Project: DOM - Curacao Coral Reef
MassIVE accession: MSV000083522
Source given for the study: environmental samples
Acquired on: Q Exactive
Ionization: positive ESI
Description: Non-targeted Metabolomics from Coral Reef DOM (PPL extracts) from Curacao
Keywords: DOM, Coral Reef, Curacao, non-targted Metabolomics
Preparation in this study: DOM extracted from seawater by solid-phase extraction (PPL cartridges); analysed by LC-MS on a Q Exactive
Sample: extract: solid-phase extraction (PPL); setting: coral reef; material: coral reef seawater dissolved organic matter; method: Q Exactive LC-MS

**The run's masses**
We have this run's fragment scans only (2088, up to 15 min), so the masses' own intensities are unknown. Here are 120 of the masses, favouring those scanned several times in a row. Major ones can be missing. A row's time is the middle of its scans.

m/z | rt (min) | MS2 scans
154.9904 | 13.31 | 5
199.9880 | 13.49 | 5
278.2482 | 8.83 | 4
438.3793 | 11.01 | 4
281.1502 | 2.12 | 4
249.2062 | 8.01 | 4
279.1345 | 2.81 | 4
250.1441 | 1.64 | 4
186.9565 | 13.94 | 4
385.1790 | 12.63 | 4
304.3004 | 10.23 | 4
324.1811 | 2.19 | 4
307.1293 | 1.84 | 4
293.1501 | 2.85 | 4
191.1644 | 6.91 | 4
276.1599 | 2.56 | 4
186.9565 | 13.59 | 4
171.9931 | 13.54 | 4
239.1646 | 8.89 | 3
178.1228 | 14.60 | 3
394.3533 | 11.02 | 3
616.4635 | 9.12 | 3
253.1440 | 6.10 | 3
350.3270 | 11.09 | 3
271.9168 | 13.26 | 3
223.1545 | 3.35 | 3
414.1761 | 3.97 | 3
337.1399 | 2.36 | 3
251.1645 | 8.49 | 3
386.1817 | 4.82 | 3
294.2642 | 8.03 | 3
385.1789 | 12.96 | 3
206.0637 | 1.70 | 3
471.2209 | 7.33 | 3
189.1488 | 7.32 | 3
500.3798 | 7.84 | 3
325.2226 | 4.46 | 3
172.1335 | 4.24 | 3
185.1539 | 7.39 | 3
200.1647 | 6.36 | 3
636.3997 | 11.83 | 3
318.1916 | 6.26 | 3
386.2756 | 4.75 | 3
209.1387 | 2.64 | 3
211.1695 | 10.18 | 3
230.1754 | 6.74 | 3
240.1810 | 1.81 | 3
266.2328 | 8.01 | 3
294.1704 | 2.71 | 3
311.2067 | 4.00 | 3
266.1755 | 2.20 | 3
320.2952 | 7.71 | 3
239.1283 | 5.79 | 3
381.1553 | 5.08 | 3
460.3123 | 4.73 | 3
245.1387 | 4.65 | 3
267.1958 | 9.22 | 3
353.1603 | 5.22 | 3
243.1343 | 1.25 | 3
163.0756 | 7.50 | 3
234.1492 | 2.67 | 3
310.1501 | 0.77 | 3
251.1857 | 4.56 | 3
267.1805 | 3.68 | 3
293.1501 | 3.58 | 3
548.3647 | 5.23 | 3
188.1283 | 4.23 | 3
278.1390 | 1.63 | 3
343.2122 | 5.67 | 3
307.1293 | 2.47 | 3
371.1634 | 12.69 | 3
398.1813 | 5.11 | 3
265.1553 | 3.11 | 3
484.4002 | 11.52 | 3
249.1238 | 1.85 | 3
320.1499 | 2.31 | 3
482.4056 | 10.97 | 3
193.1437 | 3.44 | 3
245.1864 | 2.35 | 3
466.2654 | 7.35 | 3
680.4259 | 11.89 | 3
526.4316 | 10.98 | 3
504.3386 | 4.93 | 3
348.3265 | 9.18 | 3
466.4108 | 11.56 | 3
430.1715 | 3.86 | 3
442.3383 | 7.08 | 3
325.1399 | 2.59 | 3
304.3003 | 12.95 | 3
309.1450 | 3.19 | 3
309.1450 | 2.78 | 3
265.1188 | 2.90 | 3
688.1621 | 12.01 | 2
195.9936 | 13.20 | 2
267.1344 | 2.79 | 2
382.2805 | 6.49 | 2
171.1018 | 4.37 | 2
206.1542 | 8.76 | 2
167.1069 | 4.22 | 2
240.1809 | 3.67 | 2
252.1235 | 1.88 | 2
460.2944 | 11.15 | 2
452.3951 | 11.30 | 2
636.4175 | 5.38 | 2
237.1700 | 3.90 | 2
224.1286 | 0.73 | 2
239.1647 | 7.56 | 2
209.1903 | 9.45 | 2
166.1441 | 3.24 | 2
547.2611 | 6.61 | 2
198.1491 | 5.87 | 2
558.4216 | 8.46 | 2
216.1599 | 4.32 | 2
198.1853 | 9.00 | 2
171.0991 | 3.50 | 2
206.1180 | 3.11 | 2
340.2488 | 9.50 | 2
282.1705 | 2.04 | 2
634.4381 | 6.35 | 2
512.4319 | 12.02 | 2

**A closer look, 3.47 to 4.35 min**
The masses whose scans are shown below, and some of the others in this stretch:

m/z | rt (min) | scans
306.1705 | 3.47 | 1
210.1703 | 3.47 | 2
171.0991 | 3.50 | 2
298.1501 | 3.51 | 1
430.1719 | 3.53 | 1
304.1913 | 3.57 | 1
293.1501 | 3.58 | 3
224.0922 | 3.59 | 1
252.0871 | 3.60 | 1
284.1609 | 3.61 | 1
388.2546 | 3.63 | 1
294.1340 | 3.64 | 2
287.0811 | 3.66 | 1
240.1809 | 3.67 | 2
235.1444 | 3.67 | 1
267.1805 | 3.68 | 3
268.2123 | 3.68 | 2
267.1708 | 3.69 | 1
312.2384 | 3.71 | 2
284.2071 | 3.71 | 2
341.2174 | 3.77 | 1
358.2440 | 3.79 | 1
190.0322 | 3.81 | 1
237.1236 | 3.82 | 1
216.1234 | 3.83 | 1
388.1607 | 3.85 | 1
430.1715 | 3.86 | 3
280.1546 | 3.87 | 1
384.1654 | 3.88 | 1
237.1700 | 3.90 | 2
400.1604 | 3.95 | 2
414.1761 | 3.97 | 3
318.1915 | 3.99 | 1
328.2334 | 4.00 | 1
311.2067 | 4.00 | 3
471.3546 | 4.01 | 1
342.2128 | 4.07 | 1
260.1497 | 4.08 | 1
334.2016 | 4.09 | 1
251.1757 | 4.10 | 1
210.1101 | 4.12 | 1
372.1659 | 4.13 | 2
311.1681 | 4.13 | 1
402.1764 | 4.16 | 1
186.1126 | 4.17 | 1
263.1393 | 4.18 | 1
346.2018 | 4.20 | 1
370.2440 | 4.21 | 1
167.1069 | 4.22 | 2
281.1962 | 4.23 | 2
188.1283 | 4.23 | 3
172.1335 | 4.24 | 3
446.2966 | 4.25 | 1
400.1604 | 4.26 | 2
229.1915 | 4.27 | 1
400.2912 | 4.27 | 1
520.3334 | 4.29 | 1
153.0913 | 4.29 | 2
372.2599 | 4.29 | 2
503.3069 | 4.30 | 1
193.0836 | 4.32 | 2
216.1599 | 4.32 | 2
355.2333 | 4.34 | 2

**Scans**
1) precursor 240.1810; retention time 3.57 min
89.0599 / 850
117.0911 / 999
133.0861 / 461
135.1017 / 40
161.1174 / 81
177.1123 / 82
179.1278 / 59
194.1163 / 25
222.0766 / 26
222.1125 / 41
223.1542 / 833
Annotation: Tentatively 3,6,9,12-Tetraoxatetradecan-1-ol, CCOCCOCCOCCOCCO (C10H22O5, [M+NH4]+). (p = 0.69). Likely class: Organooxygen compounds.
Peaks: 223.1542 = C10H23O5+ loss of NH3 | 179.1278 = C8H19O4+ loss of C2H7NO | 177.1123 = C8H17O4+ | 161.1174 = C8H17O3+ | 117.0911 = C6H13O2+ | 89.0599 = C4H9O2+
Possible structures for C10H22O5 [M+NH4]+ (probability): 3,6,9,12-Tetraoxatetradecan-1-ol, CCOCCOCCOCCOCCO 69% | other 31%

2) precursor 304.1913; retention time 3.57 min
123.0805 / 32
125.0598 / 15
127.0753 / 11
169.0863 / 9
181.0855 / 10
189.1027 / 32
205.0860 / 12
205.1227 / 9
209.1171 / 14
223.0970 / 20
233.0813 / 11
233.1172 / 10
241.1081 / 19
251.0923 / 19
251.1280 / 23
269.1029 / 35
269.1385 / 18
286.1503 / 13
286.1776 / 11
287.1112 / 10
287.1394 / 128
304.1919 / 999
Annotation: Best ion formula, uncertain: C18H26NO3+.

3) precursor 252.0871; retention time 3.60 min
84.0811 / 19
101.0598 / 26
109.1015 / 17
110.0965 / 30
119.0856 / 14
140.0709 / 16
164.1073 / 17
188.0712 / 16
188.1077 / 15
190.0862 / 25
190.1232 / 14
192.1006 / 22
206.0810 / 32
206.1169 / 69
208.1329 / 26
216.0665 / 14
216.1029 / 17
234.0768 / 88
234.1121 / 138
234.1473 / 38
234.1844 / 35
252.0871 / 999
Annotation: Best ion formula, uncertain: C12H14NO5+. This spectrum alone may not be enough to confirm it.

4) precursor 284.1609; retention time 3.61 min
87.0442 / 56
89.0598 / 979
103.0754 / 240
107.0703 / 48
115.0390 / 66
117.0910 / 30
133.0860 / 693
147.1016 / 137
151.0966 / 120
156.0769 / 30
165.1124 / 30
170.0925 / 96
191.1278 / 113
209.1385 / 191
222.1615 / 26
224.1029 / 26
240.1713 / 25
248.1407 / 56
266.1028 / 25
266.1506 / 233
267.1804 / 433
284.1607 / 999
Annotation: Best ion formula, uncertain: C13H22N3O4+. (p = 0.75).
Peaks: 284.1607 = C13H22N3O4+ (precursor) | 266.1506 = C13H20N3O3+ loss of H2O | 191.1278 = C9H19O4+ loss of C4H3N3 | 170.0925 = C7H12N3O2+ | 151.0966 = C6H15O4+ | 147.1016 = C7H15O3+ | 133.0860 = C6H13O3+ | 115.0390 = C5H7O3+ | 107.0703 = C4H11O3+ | 103.0754 = C5H11O2+ | 89.0598 = C4H9O2+ | 87.0442 = C4H7O2+

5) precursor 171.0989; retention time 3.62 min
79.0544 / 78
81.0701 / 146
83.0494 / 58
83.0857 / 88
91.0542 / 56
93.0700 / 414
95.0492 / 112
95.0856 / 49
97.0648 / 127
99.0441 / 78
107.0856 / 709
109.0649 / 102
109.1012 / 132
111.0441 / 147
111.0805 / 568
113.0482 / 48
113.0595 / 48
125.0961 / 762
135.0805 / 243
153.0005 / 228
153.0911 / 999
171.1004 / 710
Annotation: Best ion formula, uncertain: C5H11N6O+. This spectrum alone may not be enough to confirm it.

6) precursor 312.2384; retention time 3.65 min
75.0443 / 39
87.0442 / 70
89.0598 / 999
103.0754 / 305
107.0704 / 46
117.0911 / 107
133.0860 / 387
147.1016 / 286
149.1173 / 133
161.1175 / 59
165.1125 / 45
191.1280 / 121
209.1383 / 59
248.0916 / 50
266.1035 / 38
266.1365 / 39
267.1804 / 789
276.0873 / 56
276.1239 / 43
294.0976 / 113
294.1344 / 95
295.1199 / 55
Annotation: Ion C14H34NO6+, likely [M+NH4]+ of C14H30O6; structure open. (p = 0.82).
Peaks: 267.1804 = C12H27O6+ loss of C2H7N | 209.1383 = C9H21O5+ | 165.1125 = C7H17O4+ | 161.1175 = C8H17O3+ | 149.1173 = C7H17O3+ | 147.1016 = C7H15O3+ | 133.0860 = C6H13O3+ | 117.0911 = C6H13O2+ | 107.0704 = C4H11O3+ | 103.0754 = C5H11O2+ | 89.0598 = C4H9O2+ | 87.0442 = C4H7O2+

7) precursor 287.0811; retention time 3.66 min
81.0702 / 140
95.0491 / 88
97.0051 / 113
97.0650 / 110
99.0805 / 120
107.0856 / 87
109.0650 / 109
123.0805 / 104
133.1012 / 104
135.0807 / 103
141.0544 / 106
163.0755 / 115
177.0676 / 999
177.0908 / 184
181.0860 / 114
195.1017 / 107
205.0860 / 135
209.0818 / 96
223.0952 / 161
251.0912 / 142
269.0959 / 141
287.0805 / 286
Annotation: Best ion formula, uncertain: C9H21O6P2+. (p = 0.58).
Peaks: 287.0805 = C9H21O6P2+ (precursor) | 177.0676 = C7H14O3P+ | 141.0544 = C7H9O3+ | 135.0807 = C9H11O+ | 123.0805 = C8H11O+ | 109.0650 = C7H9O+ | 107.0856 = C8H11+ | 99.0805 = C6H11O+ | 97.0650 = C6H9O+ | 97.0051 = CH6O3P+ | 95.0491 = C6H7O+ | 81.0702 = C6H9+
Possible structures for C9H20O6P2 [M+H]+ (probability): CCC1(COP(C)(=O)OC)COP(C)(=O)OC1 44% | other 56%

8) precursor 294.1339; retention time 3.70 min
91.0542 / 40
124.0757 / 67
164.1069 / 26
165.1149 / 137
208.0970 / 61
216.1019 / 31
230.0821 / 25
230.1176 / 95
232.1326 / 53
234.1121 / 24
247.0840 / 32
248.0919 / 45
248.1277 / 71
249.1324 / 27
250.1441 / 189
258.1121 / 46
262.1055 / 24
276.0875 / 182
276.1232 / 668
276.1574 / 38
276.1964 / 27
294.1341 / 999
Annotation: The ion is C15H20NO5+. This scan alone may not settle the call. (p = 0.98).
Peaks: 294.1341 = C15H20NO5+ (precursor) | 276.1232 = C15H18NO4+ loss of H2O | 258.1121 = C15H16NO3+ loss of 2 H2O | 250.1441 = C14H20NO3+ loss of CO2 | 248.1277 = C14H18NO3+ loss of CH2O2 | 248.0919 = C13H14NO4+ loss of C2H6O | 232.1326 = C14H18NO2+ loss of CH2O3 | 230.1176 = C14H16NO2+ loss of CH2O2 + H2O | 216.1019 = C13H14NO2+ loss of C2H6O3 | 208.0970 = C11H14NO3+ loss of C4H6O2 | 165.1149 = C10H15NO+• | 124.0757 = C7H10NO+ | 91.0542 = C7H7+

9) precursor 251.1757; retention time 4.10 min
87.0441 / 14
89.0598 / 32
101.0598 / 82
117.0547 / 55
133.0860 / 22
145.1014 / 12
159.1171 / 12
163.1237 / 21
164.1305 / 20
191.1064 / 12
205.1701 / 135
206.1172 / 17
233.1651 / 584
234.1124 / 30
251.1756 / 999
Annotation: Ion C14H23N2O2+, likely [M+H]+ of C14H22N2O2; structure open. (p = 0.94).
Peaks: 251.1756 = C14H23N2O2+ (precursor) | 233.1651 = C14H21N2O+ loss of H2O | 205.1701 = C13H21N2+ loss of CH2O2 | 101.0598 = C5H9O2+

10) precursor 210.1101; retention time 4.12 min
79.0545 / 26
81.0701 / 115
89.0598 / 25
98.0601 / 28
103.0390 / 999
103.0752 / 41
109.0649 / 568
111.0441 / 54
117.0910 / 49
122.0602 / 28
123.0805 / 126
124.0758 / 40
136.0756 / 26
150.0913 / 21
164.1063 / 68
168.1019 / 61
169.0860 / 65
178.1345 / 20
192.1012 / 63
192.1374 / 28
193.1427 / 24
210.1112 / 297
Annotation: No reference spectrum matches. Tentative formulas, best first: C9H17NNaO3+ 0.15. Low-mass fragments fit 103.0390 C4H7O3+, 81.0701 C6H9+.

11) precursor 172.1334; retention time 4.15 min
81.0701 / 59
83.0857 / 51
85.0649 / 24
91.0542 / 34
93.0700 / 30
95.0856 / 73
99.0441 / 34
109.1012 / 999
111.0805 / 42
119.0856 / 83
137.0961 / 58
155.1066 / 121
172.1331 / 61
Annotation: Ion C9H18NO2+, likely [M+NH4]+ of C9H14O2; structure open. (p = 0.83).
Peaks: 172.1331 = C9H18NO2+ (precursor) | 155.1066 = C9H15O2+ loss of NH3 | 137.0961 = C9H13O+ loss of H2O + NH3 | 119.0856 = C9H11+ loss of 2 H2O + NH3 | 111.0805 = C7H11O+ loss of C2H7NO | 109.1012 = C8H13+ loss of CH5NO2 | 95.0856 = C7H11+ loss of C2H7NO2 | 83.0857 = C6H11+ loss of C3H7NO2 | 81.0701 = C6H9+ loss of C3H9NO2

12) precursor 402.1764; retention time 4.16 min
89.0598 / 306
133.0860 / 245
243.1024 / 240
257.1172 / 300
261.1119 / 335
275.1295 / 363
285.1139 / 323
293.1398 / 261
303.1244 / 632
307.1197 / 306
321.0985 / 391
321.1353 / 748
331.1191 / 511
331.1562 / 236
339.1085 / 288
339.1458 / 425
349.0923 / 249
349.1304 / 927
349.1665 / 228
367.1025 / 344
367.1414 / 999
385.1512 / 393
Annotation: Ion C18H28NO9+, likely [M+NH4]+ of C18H24O9; structure open.

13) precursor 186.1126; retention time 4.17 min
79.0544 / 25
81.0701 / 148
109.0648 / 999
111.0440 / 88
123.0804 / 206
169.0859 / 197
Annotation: The ion is C9H16NO3+. (p = 1.00).
Peaks: 169.0859 = C9H13O3+ loss of NH3 | 123.0804 = C8H11O+ loss of CH5NO2 | 111.0440 = C6H7O2+ loss of C3H9NO | 109.0648 = C7H9O+ loss of C2H7NO2 | 81.0701 = C6H9+

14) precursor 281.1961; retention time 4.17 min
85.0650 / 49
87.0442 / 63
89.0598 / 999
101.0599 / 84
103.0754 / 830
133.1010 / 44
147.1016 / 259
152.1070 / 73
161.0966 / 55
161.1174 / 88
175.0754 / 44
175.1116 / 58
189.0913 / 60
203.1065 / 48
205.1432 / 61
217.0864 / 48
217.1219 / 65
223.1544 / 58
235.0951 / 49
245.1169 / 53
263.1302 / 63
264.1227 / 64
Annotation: Ion C13H29O6+, likely [M+H]+ of C13H28O6; structure open. (p = 0.98). Likely class: Organooxygen compounds.
Peaks: 223.1544 = C10H23O5+ loss of C3H6O | 205.1432 = C10H21O4+ loss of C3H8O2 | 161.1174 = C8H17O3+ | 147.1016 = C7H15O3+ | 133.1010 = C10H13+ | 103.0754 = C5H11O2+ | 101.0599 = C5H9O2+ | 89.0598 = C4H9O2+ | 87.0442 = C4H7O2+ | 85.0650 = C5H9O+

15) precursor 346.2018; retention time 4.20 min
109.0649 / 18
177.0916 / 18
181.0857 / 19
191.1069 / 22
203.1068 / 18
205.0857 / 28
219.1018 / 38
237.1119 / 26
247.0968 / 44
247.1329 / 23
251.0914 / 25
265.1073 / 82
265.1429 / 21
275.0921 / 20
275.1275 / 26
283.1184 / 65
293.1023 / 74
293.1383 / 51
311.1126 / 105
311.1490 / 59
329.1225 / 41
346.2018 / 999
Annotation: Best ion formula, uncertain: C20H28NO4+. This ion alone may not settle the call. (p = 0.64).
Peaks: 346.2018 = C20H28NO4+ (precursor) | 275.1275 = C16H19O4+ loss of C4H9N | 265.1429 = C15H21O4+ loss of C5H7N | 247.1329 = C15H19O3+ loss of C5H9NO | 247.0968 = C14H15O4+ loss of C6H13N | 237.1119 = C13H17O4+ | 219.1018 = C13H15O3+ | 205.0857 = C12H13O3+ | 203.1068 = C13H15O2+ | 191.1069 = C12H15O2+ | 181.0857 = C10H13O3+ | 177.0916 = C11H13O2+ | 109.0649 = C7H9O+

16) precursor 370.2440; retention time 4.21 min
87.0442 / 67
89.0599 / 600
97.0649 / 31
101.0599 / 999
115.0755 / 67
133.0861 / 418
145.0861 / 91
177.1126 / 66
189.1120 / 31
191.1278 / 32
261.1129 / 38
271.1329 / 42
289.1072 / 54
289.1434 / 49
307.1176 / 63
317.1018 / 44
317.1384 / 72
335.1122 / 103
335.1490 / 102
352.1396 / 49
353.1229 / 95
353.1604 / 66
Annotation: Ion C16H36NO8+, likely [M+NH4]+ of C16H32O8; structure open. (p = 0.93).
Peaks: 177.1126 = C8H17O4+ | 145.0861 = C7H13O3+ | 133.0861 = C6H13O3+ | 115.0755 = C6H11O2+ | 101.0599 = C5H9O2+ | 89.0599 = C4H9O2+ | 87.0442 = C4H7O2+
Possible structures for C16H32O8 [M+NH4]+ (probability): 1,4,7,10,13,16,19,22-octaoxacyclotetracosane, C1COCCOCCOCCOCCOCCOCCOCCO1 14% | CCOC(=O)CCOCCOCCOCCOCCOCCOC 5% | other 81%

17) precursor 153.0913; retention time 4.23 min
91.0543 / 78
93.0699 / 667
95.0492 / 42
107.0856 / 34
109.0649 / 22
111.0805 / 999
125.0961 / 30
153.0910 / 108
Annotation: The ion is C9H13O2+. (p = 1.00).
Peaks: 153.0910 = C9H13O2+ (precursor) | 111.0805 = C7H11O+ loss of C2H2O | 95.0492 = C6H7O+ loss of C3H6O | 93.0699 = C7H9+ loss of C2H4O2 | 91.0543 = C7H7+ loss of C2H6O2

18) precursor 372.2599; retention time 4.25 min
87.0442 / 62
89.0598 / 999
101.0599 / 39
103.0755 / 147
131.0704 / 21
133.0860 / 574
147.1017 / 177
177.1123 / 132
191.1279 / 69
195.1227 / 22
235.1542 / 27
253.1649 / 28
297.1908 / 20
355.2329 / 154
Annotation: Ion C16H38NO8+, likely [M+NH4]+ of C16H34O8; structure open. (p = 0.97). Likely class: Organooxygen compounds.
Peaks: 355.2329 = C16H35O8+ loss of NH3 | 191.1279 = C9H19O4+ | 177.1123 = C8H17O4+ | 147.1017 = C7H15O3+ | 133.0860 = C6H13O3+ | 103.0755 = C5H11O2+ | 89.0598 = C4H9O2+ | 87.0442 = C4H7O2+

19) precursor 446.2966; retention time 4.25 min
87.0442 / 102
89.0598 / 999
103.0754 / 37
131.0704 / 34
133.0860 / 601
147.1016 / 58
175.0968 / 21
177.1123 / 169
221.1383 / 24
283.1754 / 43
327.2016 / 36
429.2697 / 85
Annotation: Ion C19H44NO10+, likely [M+NH4]+ of C19H40O10; structure open. (p = 0.99). Likely class: Organooxygen compounds.
Peaks: 429.2697 = C19H41O10+ loss of NH3 | 283.1754 = C12H27O7+ | 177.1123 = C8H17O4+ | 147.1016 = C7H15O3+ | 133.0860 = C6H13O3+ | 89.0598 = C4H9O2+ | 87.0442 = C4H7O2+
Possible structures for C19H40O10 [M+NH4]+ (probability): CC(O)COCCOCCOCCOCCOCCOCCOCCOCCO 27% | CC(CO)OCCOCCOCCOCCOCCOCCOCCOCCO (in silico) 9% | nonaethylene glycol monomethyl ether, COCCOCCOCCOCCOCCOCCOCCOCCOCCO 7% | OCCCOCCOCCOCCOCCOCCOCCOCCOCCO (in silico) 4% | other 53%

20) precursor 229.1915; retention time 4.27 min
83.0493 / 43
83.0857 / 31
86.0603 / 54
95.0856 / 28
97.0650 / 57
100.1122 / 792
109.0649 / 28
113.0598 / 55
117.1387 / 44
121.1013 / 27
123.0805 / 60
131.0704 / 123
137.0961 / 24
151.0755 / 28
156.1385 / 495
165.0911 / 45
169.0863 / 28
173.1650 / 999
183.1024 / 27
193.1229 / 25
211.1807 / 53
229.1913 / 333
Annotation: The ion is C12H25N2O2+. (p = 1.00). Likely class: Carboxylic acids and derivatives.
Peaks: 229.1913 = C12H25N2O2+ (precursor) | 211.1807 = C12H23N2O+ loss of H2O | 173.1650 = C9H21N2O+ loss of C3H4O | 156.1385 = C9H18NO+ loss of C3H7NO | 123.0805 = C8H11O+ | 117.1387 = C6H17N2+ | 113.0598 = C6H9O2+ | 100.1122 = C6H14N+ | 97.0650 = C6H9O+ | 86.0603 = C4H8NO+ | 83.0493 = C5H7O+

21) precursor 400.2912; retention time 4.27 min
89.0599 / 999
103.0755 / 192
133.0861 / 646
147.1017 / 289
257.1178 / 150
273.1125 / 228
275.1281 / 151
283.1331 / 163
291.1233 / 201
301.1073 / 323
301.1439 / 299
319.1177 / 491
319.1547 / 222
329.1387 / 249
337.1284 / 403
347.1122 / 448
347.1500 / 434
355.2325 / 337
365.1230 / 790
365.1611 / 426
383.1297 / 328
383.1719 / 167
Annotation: Best ion formula, uncertain: C18H42NO8+. This spectrum alone may not be enough to confirm it. Some main peaks are unassigned, so the spectrum may be mixed.

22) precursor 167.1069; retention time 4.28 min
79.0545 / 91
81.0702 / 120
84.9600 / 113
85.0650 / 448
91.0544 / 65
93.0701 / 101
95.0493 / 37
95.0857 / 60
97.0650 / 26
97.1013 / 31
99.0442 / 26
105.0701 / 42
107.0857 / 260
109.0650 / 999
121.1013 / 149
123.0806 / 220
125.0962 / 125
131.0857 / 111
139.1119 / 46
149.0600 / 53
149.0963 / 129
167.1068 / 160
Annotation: Ion C10H15O2+, likely [M+H]+ of C10H14O2; structure open. (p = 0.84).
Peaks: 167.1068 = C10H15O2+ (precursor) | 149.0963 = C10H13O+ loss of H2O | 139.1119 = C9H15O+ loss of CO | 131.0857 = C10H11+ loss of 2 H2O | 125.0962 = C8H13O+ loss of C2H2O | 123.0806 = C8H11O+ loss of C2H4O | 121.1013 = C9H13+ loss of CH2O2 | 109.0650 = C7H9O+ loss of C3H6O | 107.0857 = C8H11+ loss of C2H4O2 | 105.0701 = C8H9+ loss of C2H6O2 | 95.0857 = C7H11+ loss of C3H4O2 | 93.0701 = C7H9+ loss of C3H6O2 | 91.0544 = C7H7+ loss of C3H8O2 | 85.0650 = C5H9O+ loss of C5H6O | 81.0702 = C6H9+ loss of C4H6O2 | 79.0545 = C6H7+ loss of C4H8O2

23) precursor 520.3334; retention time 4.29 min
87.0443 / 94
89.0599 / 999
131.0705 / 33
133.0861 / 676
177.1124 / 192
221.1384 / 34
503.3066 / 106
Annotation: Neutral formula C22H46O12 ([M+NH4]+); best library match undecaethylene glycol, SMILES OCCOCCOCCOCCOCCOCCOCCOCCOCCOCCOCCO. Compound class: Organooxygen compounds.
Peaks: 503.3066 = C22H47O12+ loss of NH3 | 221.1384 = C10H21O5+ from *CCOCCOCCOCCOCCO | 177.1124 = C8H17O4+ from *CCOCCOCCOCCO | 133.0861 = C6H13O3+ from *CCOCCOCCO | 131.0705 = C6H11O3+ | 89.0599 = C4H9O2+ from *CCOCCO | 87.0443 = C4H7O2+

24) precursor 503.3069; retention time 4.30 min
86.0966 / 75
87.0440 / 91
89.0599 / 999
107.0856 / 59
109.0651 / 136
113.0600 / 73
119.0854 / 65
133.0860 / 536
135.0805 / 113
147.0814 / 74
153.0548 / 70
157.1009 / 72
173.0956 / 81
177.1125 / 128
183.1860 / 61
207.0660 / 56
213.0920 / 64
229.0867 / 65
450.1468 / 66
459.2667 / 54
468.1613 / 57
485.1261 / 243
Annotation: Comes out with scan 23, and together they fit one molecule, C22H46O12, as [M+NH4]+ there and [M+H]+ here. Likely undecaethylene glycol, OCCOCCOCCOCCOCCOCCOCCOCCOCCOCCOCCO (C22H46O12, [M+H]+). (p = 0.78).
Peaks: 229.0867 = C14H13O3+ | 213.0920 = C14H13O2+ | 207.0660 = C11H11O4+ | 177.1125 = C8H17O4+ from *CCOCCOCCOCCO | 173.0956 = C12H13O+ | 157.1009 = C12H13+ | 153.0548 = C8H9O3+ | 147.0814 = C10H11O+ | 135.0805 = C9H11O+ | 133.0860 = C6H13O3+ from *CCOCCOCCO | 119.0854 = C9H11+ | 113.0600 = C6H9O2+ | 109.0651 = C7H9O+ | 107.0856 = C8H11+ | 89.0599 = C4H9O2+ from *CCOCCO | 87.0440 = C4H7O2+
Possible structures for C22H46O12 [M+H]+ (probability): undecaethylene glycol, OCCOCCOCCOCCOCCOCCOCCOCCOCCOCCOCCO 78% | other 22%

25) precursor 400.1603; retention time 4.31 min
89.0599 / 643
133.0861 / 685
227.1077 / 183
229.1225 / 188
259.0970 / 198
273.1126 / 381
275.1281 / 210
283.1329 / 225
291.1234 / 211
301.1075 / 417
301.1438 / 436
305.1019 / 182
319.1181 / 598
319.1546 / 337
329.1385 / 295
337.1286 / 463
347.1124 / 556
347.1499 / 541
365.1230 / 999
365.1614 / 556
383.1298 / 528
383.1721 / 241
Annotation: Ion C18H26NO9+, likely [M+NH4]+ of C18H22O9; structure open. (p = 0.96).
Peaks: 365.1230 = C18H21O8+ loss of H2O + NH3 | 347.1124 = C18H19O7+ loss of 2 H2O + NH3 | 337.1286 = C17H21O7+ loss of CH5NO2 | 319.1181 = C17H19O6+ | 305.1019 = C16H17O6+ | 301.1075 = C17H17O5+ | 291.1234 = C16H19O5+ | 275.1281 = C16H19O4+ | 273.1126 = C16H17O4+ | 259.0970 = C15H15O4+ | 229.1225 = C15H17O2+ | 227.1077 = C15H15O2+ | 133.0861 = C6H13O3+ | 89.0599 = C4H9O2+

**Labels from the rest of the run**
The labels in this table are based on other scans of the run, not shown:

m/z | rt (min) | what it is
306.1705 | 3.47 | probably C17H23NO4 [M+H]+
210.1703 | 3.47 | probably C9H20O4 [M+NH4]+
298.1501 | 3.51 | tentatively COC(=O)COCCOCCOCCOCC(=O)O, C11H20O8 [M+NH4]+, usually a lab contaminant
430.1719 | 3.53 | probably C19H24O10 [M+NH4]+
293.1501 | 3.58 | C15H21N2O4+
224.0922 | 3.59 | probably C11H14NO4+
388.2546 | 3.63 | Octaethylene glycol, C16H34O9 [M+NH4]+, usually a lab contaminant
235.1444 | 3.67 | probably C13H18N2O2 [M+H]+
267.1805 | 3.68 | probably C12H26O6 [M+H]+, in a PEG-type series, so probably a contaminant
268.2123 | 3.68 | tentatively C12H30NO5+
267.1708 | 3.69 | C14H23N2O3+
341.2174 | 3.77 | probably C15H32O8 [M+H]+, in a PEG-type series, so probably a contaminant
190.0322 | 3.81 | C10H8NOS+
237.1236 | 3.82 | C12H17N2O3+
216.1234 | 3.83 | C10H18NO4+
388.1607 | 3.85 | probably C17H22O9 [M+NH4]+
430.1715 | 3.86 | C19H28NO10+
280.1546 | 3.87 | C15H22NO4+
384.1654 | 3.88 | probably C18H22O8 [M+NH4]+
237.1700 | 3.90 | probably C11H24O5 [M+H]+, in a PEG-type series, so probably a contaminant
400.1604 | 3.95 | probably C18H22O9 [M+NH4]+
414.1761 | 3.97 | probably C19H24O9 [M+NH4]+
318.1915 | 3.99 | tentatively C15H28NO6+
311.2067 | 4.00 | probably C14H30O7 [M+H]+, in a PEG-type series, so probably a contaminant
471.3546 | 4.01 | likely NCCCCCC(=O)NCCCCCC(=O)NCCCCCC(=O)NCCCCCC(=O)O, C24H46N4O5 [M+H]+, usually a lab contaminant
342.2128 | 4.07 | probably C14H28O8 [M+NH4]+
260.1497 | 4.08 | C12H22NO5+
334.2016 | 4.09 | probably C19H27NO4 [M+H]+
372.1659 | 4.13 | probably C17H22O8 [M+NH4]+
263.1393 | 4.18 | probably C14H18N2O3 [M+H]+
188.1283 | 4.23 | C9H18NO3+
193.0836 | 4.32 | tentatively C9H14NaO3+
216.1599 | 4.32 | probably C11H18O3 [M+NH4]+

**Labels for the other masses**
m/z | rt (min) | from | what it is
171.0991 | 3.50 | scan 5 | tentatively C5H11N6O+
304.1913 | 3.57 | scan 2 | tentatively C18H26NO3+
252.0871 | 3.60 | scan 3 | tentatively C12H14NO5+
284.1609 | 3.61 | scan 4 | tentatively C13H22N3O4+
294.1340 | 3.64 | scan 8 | probably C15H20NO5+
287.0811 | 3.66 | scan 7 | tentatively C9H21O6P2+
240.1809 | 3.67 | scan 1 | tentatively 3,6,9,12-Tetraoxatetradecan-1-ol, C10H22O5 [M+NH4]+, usually a lab contaminant
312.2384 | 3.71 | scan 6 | probably C14H30O6 [M+NH4]+
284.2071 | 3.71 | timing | probably [M+NH4]+ of the molecule that gives 267.1805 (C12H26O6), in a PEG-type series, so probably a contaminant
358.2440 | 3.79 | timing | probably [M+NH4]+ of the molecule that gives 341.2174 (C15H32O8), in a PEG-type series, so probably a contaminant
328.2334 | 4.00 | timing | probably [M+NH4]+ of the molecule that gives 311.2067 (C14H30O7), in a PEG-type series, so probably a contaminant
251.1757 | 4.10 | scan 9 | probably C14H22N2O2 [M+H]+
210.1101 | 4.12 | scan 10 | no label
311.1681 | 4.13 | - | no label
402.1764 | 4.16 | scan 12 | probably C18H24O9 [M+NH4]+
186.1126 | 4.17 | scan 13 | C9H16NO3+
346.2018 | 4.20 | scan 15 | tentatively C20H28NO4+
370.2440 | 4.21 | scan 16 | probably C16H32O8 [M+NH4]+
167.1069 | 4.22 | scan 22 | probably C10H14O2 [M+H]+
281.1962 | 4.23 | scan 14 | probably C13H28O6 [M+H]+, in a PEG-type series, so probably a contaminant
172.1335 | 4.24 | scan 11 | probably C9H14O2 [M+NH4]+
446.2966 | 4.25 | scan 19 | probably C19H40O10 [M+NH4]+, in a PEG-type series, so probably a contaminant
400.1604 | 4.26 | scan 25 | probably C18H22O9 [M+NH4]+
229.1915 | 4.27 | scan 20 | C12H25N2O2+
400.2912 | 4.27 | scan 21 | tentatively C18H42NO8+ (the spectrum may be mixed)
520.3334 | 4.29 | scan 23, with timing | probably [M+NH4]+ of the molecule that gives 503.3069 (likely undecaethylene glycol), usually a lab contaminant
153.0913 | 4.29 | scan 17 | C9H13O2+
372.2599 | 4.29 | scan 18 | probably C16H34O8 [M+NH4]+, in a PEG-type series, so probably a contaminant
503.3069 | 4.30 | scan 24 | likely undecaethylene glycol, C22H46O12 [M+H]+, usually a lab contaminant
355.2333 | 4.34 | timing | probably [M+H]+ of the molecule that gives 372.2599 (C16H34O8), in a PEG-type series, so probably a contaminant

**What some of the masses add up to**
- At 3.68 min, 2 masses probably come from one molecule, C12H26O6, in a PEG-type series, so probably a contaminant: 267.1805 [M+H]+ and 284.2071 [M+NH4]+.
- At 3.77 min, 2 masses probably come from one molecule, C15H32O8, in a PEG-type series, so probably a contaminant: 341.2174 [M+H]+ and 358.2440 [M+NH4]+.
- At 4.00 min, 2 masses probably come from one molecule, C14H30O7, in a PEG-type series, so probably a contaminant: 311.2067 [M+H]+ and 328.2334 [M+NH4]+.
- At 4.29 min, 2 masses probably come from one molecule, C16H34O8, in a PEG-type series, so probably a contaminant: 372.2599 [M+NH4]+ and 355.2333 [M+H]+.
- At 4.30 min, 2 masses probably come from one molecule, likely undecaethylene glycol (C22H46O12), usually a lab contaminant: 503.3069 [M+H]+ and 520.3334 [M+NH4]+.